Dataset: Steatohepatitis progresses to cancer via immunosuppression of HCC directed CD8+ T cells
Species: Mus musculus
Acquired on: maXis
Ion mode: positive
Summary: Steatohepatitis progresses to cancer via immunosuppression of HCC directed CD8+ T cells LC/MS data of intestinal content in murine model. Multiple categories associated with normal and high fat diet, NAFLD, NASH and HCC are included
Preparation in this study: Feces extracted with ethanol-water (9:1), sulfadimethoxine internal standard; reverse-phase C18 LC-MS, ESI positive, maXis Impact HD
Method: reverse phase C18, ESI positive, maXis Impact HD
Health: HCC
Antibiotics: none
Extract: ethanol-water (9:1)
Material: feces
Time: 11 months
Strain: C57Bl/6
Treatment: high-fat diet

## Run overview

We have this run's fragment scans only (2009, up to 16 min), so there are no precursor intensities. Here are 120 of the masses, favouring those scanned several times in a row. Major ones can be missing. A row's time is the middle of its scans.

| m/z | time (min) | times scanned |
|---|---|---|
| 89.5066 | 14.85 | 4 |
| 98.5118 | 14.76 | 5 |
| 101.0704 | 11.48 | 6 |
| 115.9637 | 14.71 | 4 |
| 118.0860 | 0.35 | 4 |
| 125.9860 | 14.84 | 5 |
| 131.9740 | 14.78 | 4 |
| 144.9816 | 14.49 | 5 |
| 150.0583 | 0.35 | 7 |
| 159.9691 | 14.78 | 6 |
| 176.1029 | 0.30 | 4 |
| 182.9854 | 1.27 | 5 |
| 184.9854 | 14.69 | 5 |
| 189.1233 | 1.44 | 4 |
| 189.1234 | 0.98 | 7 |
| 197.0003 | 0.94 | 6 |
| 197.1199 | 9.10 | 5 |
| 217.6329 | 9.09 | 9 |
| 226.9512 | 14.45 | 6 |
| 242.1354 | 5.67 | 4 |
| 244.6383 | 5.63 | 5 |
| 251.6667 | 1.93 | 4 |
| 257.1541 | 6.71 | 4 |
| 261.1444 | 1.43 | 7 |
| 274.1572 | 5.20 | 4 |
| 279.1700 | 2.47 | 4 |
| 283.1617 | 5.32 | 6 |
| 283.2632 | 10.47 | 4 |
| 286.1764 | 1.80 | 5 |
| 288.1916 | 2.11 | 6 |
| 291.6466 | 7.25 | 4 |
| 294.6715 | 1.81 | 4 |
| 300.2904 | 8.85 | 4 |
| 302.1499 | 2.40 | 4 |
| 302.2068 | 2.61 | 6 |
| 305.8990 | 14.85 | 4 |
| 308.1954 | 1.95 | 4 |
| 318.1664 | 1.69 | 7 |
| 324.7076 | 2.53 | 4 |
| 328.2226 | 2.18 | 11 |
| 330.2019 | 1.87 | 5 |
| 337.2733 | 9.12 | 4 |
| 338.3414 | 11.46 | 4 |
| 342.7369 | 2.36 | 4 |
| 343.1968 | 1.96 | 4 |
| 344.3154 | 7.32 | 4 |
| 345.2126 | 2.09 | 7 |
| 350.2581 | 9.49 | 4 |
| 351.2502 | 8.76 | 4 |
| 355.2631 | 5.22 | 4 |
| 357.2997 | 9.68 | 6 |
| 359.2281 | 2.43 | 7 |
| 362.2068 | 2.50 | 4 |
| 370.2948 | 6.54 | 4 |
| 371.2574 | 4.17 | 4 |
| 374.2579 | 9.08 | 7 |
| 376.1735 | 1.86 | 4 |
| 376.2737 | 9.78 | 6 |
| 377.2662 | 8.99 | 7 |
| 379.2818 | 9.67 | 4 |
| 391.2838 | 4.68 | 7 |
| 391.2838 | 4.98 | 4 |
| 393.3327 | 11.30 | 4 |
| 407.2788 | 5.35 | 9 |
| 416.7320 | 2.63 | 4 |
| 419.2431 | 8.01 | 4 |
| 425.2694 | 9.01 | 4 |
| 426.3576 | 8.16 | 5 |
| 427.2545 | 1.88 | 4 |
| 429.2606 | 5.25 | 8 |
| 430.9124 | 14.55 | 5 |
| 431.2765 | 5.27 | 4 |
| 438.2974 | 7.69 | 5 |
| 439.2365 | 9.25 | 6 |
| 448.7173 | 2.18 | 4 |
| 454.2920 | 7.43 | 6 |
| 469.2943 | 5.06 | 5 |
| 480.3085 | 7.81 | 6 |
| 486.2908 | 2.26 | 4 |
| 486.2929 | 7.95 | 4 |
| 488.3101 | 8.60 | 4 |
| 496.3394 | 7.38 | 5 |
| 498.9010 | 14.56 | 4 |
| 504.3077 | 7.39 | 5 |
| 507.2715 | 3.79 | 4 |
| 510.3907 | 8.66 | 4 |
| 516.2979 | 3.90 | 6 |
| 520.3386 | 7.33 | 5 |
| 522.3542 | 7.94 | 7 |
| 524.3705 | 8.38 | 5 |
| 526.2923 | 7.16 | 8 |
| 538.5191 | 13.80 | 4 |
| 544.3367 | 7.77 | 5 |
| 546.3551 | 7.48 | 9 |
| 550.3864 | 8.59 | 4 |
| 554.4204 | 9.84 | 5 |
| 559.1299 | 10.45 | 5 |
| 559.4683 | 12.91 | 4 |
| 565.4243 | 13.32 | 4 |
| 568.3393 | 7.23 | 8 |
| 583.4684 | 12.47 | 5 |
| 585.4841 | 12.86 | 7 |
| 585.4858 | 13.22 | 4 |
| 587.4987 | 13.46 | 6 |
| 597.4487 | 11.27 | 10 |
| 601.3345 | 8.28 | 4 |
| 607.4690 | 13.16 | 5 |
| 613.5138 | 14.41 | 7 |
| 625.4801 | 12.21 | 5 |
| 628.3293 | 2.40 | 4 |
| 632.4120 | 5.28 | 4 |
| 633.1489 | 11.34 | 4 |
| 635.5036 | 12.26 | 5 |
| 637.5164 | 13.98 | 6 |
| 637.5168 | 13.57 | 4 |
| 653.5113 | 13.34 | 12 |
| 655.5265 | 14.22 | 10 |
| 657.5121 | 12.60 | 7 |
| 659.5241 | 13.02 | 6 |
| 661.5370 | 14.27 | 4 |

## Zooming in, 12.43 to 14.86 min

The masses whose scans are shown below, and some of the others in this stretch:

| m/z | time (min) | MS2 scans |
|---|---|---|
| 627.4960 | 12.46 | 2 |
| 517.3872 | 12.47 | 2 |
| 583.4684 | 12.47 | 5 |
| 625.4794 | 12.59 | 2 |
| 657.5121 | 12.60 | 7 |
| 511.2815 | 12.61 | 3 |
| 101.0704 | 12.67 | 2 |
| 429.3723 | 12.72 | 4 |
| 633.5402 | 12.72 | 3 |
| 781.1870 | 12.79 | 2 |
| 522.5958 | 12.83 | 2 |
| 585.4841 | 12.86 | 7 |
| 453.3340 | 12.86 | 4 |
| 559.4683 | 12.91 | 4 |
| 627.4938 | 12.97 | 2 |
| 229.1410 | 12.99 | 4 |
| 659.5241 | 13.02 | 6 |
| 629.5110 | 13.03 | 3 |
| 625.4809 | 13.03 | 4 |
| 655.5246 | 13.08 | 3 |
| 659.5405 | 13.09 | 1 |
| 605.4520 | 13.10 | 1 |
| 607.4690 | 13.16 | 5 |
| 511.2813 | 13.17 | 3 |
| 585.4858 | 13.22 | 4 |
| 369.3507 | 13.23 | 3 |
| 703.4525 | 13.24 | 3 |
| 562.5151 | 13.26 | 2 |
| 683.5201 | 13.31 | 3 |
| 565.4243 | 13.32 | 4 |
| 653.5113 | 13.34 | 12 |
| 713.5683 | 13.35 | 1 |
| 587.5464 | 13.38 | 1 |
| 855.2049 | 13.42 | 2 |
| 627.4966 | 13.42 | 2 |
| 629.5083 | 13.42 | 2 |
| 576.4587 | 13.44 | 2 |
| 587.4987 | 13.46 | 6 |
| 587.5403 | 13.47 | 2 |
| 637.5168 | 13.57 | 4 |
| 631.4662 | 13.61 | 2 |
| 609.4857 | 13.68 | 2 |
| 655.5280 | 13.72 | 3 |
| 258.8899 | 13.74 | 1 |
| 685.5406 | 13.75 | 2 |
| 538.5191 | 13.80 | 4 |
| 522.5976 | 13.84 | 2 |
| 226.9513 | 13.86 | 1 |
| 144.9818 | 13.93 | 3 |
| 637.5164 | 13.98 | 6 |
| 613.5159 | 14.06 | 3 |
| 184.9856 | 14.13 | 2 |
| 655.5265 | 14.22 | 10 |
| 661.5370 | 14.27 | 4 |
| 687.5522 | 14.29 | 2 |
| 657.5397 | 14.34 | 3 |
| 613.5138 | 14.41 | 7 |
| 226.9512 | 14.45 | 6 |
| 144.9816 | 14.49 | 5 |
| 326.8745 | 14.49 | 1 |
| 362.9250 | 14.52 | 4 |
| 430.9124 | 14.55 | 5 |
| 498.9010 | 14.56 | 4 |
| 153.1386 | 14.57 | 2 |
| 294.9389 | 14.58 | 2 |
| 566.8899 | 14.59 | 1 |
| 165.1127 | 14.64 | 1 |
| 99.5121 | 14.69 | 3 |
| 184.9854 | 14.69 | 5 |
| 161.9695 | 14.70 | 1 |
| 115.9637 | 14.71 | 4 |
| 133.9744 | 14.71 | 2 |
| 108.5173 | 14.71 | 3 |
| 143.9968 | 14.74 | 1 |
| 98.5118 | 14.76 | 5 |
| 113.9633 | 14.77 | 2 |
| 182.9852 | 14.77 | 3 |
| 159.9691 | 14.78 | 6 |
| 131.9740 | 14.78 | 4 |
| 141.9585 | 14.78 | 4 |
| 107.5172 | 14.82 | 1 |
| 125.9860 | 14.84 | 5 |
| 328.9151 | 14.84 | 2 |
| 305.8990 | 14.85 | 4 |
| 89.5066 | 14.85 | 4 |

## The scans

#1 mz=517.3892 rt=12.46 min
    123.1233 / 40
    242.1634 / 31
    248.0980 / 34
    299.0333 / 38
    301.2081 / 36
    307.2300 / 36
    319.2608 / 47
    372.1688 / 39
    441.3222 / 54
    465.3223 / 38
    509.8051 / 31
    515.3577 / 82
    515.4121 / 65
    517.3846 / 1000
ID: Not annotated.

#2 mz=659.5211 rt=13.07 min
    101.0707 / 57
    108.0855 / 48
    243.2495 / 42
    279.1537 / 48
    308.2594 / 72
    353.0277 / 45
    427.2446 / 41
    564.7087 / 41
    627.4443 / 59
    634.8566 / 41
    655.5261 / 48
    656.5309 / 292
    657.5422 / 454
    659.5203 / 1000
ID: The ion is C39H72NaO6+. This ion alone may not settle the call.

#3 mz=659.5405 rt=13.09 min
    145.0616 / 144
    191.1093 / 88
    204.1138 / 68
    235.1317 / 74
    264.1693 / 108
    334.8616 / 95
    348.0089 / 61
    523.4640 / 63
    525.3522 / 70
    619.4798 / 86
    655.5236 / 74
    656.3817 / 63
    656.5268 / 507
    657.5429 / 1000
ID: No annotation.

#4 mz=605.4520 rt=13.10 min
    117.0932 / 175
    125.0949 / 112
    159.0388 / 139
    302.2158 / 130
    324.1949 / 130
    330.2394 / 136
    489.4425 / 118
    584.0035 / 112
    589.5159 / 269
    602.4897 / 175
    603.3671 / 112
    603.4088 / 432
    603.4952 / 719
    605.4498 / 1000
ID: Unknown.

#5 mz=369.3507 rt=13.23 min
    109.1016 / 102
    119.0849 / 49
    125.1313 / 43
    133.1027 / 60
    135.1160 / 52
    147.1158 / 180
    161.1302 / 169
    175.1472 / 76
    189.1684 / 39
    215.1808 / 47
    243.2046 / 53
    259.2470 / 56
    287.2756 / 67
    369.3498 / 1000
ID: The ion is C27H45+.

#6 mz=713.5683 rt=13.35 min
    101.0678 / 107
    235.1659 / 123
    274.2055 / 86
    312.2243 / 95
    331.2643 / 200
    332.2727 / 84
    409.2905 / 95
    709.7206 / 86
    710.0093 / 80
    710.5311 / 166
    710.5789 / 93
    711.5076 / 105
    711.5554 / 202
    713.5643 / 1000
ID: Unassigned.

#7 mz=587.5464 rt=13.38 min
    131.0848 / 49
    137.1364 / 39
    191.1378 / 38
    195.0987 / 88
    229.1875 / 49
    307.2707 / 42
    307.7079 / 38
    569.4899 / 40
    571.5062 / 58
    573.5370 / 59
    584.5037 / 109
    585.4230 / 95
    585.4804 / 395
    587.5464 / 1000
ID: Tentative composition C36H72N2NaO2+. This ion alone may not settle the call.

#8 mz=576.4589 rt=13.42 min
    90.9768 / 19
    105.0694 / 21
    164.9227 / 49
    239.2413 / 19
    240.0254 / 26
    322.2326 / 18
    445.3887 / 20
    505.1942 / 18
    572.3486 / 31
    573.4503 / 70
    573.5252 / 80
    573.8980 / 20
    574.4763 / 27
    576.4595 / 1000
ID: Tentative composition C33H63NNaO5+. This ion alone may not settle the call.

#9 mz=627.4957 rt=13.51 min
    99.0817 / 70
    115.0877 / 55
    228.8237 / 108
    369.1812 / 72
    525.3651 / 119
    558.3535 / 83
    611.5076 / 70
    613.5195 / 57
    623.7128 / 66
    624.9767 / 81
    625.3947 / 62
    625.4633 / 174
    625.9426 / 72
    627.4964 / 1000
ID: Tentative composition C38H68NaO5+. This ion alone may not settle the call.

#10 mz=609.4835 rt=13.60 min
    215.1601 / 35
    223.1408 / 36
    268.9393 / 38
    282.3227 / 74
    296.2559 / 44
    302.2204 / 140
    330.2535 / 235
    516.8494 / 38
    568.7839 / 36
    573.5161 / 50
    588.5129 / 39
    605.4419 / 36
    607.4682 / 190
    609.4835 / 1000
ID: Tentative composition C38H66NaO4+. This ion alone may not settle the call.

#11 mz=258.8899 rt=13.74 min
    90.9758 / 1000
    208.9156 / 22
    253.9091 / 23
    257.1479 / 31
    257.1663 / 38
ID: Likely salt cluster ion: CH5O4Cl2Na3K+. A better scan would help confirm this.

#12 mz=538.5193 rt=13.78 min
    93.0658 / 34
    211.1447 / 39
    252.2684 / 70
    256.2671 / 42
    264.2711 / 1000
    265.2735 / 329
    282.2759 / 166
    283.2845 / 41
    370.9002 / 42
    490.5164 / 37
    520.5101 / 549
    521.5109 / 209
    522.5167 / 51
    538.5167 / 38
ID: The ion is C34H68NO3+. A better scan would help confirm this.

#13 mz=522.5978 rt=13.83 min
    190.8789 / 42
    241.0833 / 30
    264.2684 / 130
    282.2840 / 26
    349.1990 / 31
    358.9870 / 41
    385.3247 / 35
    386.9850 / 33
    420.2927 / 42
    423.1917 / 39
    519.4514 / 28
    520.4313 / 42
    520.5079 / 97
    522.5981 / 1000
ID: Tentative composition C36H76N+.

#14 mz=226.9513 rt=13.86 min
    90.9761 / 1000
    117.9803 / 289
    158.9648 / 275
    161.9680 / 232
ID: Reads as salt cluster ion.

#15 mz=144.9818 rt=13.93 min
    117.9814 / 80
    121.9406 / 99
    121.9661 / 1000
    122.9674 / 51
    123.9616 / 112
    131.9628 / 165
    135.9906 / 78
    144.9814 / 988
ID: Reads as inorganic or metal-containing ion.

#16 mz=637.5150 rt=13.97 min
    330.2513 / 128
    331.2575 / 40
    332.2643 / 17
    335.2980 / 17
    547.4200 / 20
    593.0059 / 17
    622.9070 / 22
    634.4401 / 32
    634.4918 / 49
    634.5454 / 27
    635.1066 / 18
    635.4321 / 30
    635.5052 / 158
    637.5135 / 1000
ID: Tentative composition C40H70NaO4+. This ion alone may not settle the call.

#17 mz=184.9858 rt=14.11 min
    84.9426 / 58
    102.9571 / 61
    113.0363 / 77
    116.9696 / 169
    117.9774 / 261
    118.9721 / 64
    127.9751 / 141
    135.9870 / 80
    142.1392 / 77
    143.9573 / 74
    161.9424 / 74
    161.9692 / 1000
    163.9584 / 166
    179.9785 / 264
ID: Reads as inorganic or metal-containing ion.

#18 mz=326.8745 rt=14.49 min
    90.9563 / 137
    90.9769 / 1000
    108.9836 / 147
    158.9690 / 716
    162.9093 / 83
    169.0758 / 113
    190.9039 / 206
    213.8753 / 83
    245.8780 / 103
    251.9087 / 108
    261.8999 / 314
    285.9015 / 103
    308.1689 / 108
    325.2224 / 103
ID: Reads as inorganic or metal-containing ion.

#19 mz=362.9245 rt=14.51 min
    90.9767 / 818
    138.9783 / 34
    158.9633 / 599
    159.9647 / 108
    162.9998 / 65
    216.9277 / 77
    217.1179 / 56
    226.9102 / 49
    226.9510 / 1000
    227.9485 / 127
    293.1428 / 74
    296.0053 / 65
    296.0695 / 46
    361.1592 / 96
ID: Reads as salt cluster ion.

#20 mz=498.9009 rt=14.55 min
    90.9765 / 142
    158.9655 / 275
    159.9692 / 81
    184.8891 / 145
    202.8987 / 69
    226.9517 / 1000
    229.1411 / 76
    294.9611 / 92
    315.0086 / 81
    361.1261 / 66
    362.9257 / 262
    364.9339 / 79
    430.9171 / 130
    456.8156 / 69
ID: Reads as salt cluster ion.

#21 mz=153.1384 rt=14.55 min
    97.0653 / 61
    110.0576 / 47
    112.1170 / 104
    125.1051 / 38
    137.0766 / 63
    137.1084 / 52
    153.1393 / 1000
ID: Tentative composition C9H17N2+.

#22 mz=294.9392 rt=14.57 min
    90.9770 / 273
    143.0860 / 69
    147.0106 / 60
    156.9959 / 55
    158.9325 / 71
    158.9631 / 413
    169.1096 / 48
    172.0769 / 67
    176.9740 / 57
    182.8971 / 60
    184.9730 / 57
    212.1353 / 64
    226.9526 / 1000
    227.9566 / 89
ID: Reads as salt cluster ion.

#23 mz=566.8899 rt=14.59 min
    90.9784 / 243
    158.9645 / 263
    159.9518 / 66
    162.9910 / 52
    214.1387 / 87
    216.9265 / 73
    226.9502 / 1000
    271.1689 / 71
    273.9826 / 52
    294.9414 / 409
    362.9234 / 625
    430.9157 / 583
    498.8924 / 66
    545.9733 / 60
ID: Reads as salt cluster ion.

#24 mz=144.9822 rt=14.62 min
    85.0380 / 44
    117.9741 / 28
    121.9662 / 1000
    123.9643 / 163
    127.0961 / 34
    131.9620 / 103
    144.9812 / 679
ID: Reads as inorganic or metal-containing ion.

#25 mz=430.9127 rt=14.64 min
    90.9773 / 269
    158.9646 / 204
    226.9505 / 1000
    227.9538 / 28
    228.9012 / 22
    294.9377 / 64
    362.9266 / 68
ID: Reads as salt cluster ion.

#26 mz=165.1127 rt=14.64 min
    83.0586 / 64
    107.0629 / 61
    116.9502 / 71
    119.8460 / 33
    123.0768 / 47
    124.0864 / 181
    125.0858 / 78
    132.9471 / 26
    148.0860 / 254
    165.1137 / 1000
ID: Tentative composition C8H13N4+. A better scan would help confirm this.
Peaks: m/z 165.1137 C8H13N4+ (precursor); m/z 148.0860 C8H10N3+; m/z 124.0864 C6H10N3+

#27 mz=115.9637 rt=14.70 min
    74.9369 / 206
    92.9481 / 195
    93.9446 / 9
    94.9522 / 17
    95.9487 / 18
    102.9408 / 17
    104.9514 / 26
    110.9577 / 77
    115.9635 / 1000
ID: Reads as inorganic or metal-containing ion.

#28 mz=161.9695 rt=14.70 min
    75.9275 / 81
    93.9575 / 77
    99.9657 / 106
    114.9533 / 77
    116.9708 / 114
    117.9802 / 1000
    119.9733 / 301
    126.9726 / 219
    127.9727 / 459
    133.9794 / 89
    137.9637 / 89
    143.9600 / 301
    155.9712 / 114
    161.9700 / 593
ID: Reads as inorganic or metal-containing ion.

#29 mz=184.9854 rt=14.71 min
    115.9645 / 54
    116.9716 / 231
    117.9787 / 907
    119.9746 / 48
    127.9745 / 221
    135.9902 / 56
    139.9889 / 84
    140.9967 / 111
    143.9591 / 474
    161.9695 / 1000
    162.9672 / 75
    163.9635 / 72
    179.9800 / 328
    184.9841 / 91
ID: Reads as inorganic or metal-containing ion.

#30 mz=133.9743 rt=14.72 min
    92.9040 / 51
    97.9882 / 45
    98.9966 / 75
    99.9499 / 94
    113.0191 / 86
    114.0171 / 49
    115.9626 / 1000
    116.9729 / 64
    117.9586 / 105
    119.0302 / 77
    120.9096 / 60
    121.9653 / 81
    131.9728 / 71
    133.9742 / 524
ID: Reads as inorganic or metal-containing ion.

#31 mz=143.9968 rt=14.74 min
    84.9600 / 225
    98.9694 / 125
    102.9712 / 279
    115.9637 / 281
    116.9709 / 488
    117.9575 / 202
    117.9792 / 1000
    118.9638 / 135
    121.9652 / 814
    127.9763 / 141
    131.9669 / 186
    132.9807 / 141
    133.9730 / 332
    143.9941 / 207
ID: Reads as inorganic or metal-containing ion.

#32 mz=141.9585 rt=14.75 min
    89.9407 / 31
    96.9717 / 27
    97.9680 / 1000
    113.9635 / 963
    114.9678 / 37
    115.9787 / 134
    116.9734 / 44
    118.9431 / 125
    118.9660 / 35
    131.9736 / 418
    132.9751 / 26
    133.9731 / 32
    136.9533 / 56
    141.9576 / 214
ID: Reads as inorganic or metal-containing ion.

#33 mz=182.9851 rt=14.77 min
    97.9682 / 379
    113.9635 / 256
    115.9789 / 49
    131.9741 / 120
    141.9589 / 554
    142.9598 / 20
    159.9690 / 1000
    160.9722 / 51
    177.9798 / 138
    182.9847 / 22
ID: Reads as inorganic or metal-containing ion.

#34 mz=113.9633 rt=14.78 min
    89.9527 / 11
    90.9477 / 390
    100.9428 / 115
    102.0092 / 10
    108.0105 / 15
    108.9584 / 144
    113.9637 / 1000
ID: Reads as inorganic or metal-containing ion.

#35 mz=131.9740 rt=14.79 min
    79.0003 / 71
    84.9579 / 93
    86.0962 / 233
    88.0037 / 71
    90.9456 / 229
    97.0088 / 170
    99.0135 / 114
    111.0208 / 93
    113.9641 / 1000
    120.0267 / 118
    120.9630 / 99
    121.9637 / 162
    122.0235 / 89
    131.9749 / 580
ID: Reads as inorganic or metal-containing ion.

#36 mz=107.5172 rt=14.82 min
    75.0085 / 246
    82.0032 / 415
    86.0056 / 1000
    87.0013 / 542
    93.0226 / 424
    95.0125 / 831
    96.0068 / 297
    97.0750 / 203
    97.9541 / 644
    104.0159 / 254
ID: No confident match or formula.

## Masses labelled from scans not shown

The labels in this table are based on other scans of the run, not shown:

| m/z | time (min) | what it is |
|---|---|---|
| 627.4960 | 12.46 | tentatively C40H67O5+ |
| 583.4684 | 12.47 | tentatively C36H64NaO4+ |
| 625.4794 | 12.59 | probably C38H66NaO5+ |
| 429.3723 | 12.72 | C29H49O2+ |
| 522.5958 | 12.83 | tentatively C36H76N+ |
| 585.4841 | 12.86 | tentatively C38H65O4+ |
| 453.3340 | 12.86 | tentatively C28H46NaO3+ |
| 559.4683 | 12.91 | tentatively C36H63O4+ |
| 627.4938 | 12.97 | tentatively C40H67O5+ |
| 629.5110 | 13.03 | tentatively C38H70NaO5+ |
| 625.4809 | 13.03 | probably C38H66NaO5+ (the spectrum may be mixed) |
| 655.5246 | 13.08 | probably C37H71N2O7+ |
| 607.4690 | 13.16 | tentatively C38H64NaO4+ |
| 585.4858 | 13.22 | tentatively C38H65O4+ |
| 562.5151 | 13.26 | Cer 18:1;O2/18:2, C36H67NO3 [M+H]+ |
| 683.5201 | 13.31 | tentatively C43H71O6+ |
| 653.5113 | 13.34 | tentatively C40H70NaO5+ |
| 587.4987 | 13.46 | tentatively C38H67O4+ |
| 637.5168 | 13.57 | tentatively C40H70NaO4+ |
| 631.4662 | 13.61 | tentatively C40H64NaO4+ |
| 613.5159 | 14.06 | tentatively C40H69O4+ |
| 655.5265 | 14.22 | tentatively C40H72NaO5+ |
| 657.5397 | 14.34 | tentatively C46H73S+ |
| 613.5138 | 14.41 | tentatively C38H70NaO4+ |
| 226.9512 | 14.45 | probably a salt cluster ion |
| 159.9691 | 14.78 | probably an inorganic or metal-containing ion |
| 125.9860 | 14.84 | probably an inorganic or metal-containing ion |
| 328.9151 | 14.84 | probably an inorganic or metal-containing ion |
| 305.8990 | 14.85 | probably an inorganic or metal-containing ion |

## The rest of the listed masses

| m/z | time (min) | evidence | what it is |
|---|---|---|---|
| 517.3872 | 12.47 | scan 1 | not assigned |
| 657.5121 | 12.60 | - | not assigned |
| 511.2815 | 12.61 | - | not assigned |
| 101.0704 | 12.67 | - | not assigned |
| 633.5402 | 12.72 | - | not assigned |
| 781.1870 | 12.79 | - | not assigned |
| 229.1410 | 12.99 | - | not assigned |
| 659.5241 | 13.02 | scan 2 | probably C39H72NaO6+ |
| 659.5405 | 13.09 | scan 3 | not assigned |
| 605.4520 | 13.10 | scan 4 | not assigned |
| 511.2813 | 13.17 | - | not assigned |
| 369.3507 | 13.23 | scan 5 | probably C27H45+ |
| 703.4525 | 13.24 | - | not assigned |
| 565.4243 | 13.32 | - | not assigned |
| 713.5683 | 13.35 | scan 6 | not assigned |
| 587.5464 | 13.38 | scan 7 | tentatively C36H72N2NaO2+ |
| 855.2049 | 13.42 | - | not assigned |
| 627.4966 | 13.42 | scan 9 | tentatively C38H68NaO5+ |
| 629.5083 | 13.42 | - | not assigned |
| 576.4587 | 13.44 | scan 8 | tentatively C33H63NNaO5+ |
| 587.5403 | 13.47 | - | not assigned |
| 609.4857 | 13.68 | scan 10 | tentatively C38H66NaO4+ |
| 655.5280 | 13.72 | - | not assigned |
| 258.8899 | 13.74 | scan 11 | probably a salt cluster ion |
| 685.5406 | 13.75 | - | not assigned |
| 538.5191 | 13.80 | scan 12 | probably C34H68NO3+ |
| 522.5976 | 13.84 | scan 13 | tentatively C36H76N+ |
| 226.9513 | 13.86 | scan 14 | probably a salt cluster ion |
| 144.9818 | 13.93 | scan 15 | probably an inorganic or metal-containing ion |
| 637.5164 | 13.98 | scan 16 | tentatively C40H70NaO4+ |
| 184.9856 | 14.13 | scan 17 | probably an inorganic or metal-containing ion |
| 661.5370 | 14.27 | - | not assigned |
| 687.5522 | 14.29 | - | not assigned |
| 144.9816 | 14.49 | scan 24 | probably an inorganic or metal-containing ion |
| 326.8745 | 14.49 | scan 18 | probably an inorganic or metal-containing ion |
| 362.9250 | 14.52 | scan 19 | probably a salt cluster ion |
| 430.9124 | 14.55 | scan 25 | probably a salt cluster ion |
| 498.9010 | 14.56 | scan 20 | probably a salt cluster ion |
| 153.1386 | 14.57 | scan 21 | tentatively C9H17N2+ |
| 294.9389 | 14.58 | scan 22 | probably a salt cluster ion |
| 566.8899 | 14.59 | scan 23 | probably a salt cluster ion |
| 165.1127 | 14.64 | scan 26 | tentatively C8H13N4+ |
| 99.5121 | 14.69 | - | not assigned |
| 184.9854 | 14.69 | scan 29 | probably an inorganic or metal-containing ion |
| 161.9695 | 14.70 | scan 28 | probably an inorganic or metal-containing ion |
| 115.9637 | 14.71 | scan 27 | probably an inorganic or metal-containing ion |
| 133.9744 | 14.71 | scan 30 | probably an inorganic or metal-containing ion |
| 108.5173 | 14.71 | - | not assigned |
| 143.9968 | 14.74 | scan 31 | probably an inorganic or metal-containing ion |
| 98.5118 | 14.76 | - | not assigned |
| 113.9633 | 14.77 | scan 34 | probably an inorganic or metal-containing ion |
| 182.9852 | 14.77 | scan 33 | probably an inorganic or metal-containing ion |
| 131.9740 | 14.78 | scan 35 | probably an inorganic or metal-containing ion |
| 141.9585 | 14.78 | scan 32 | probably an inorganic or metal-containing ion |
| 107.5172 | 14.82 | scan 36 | not assigned |
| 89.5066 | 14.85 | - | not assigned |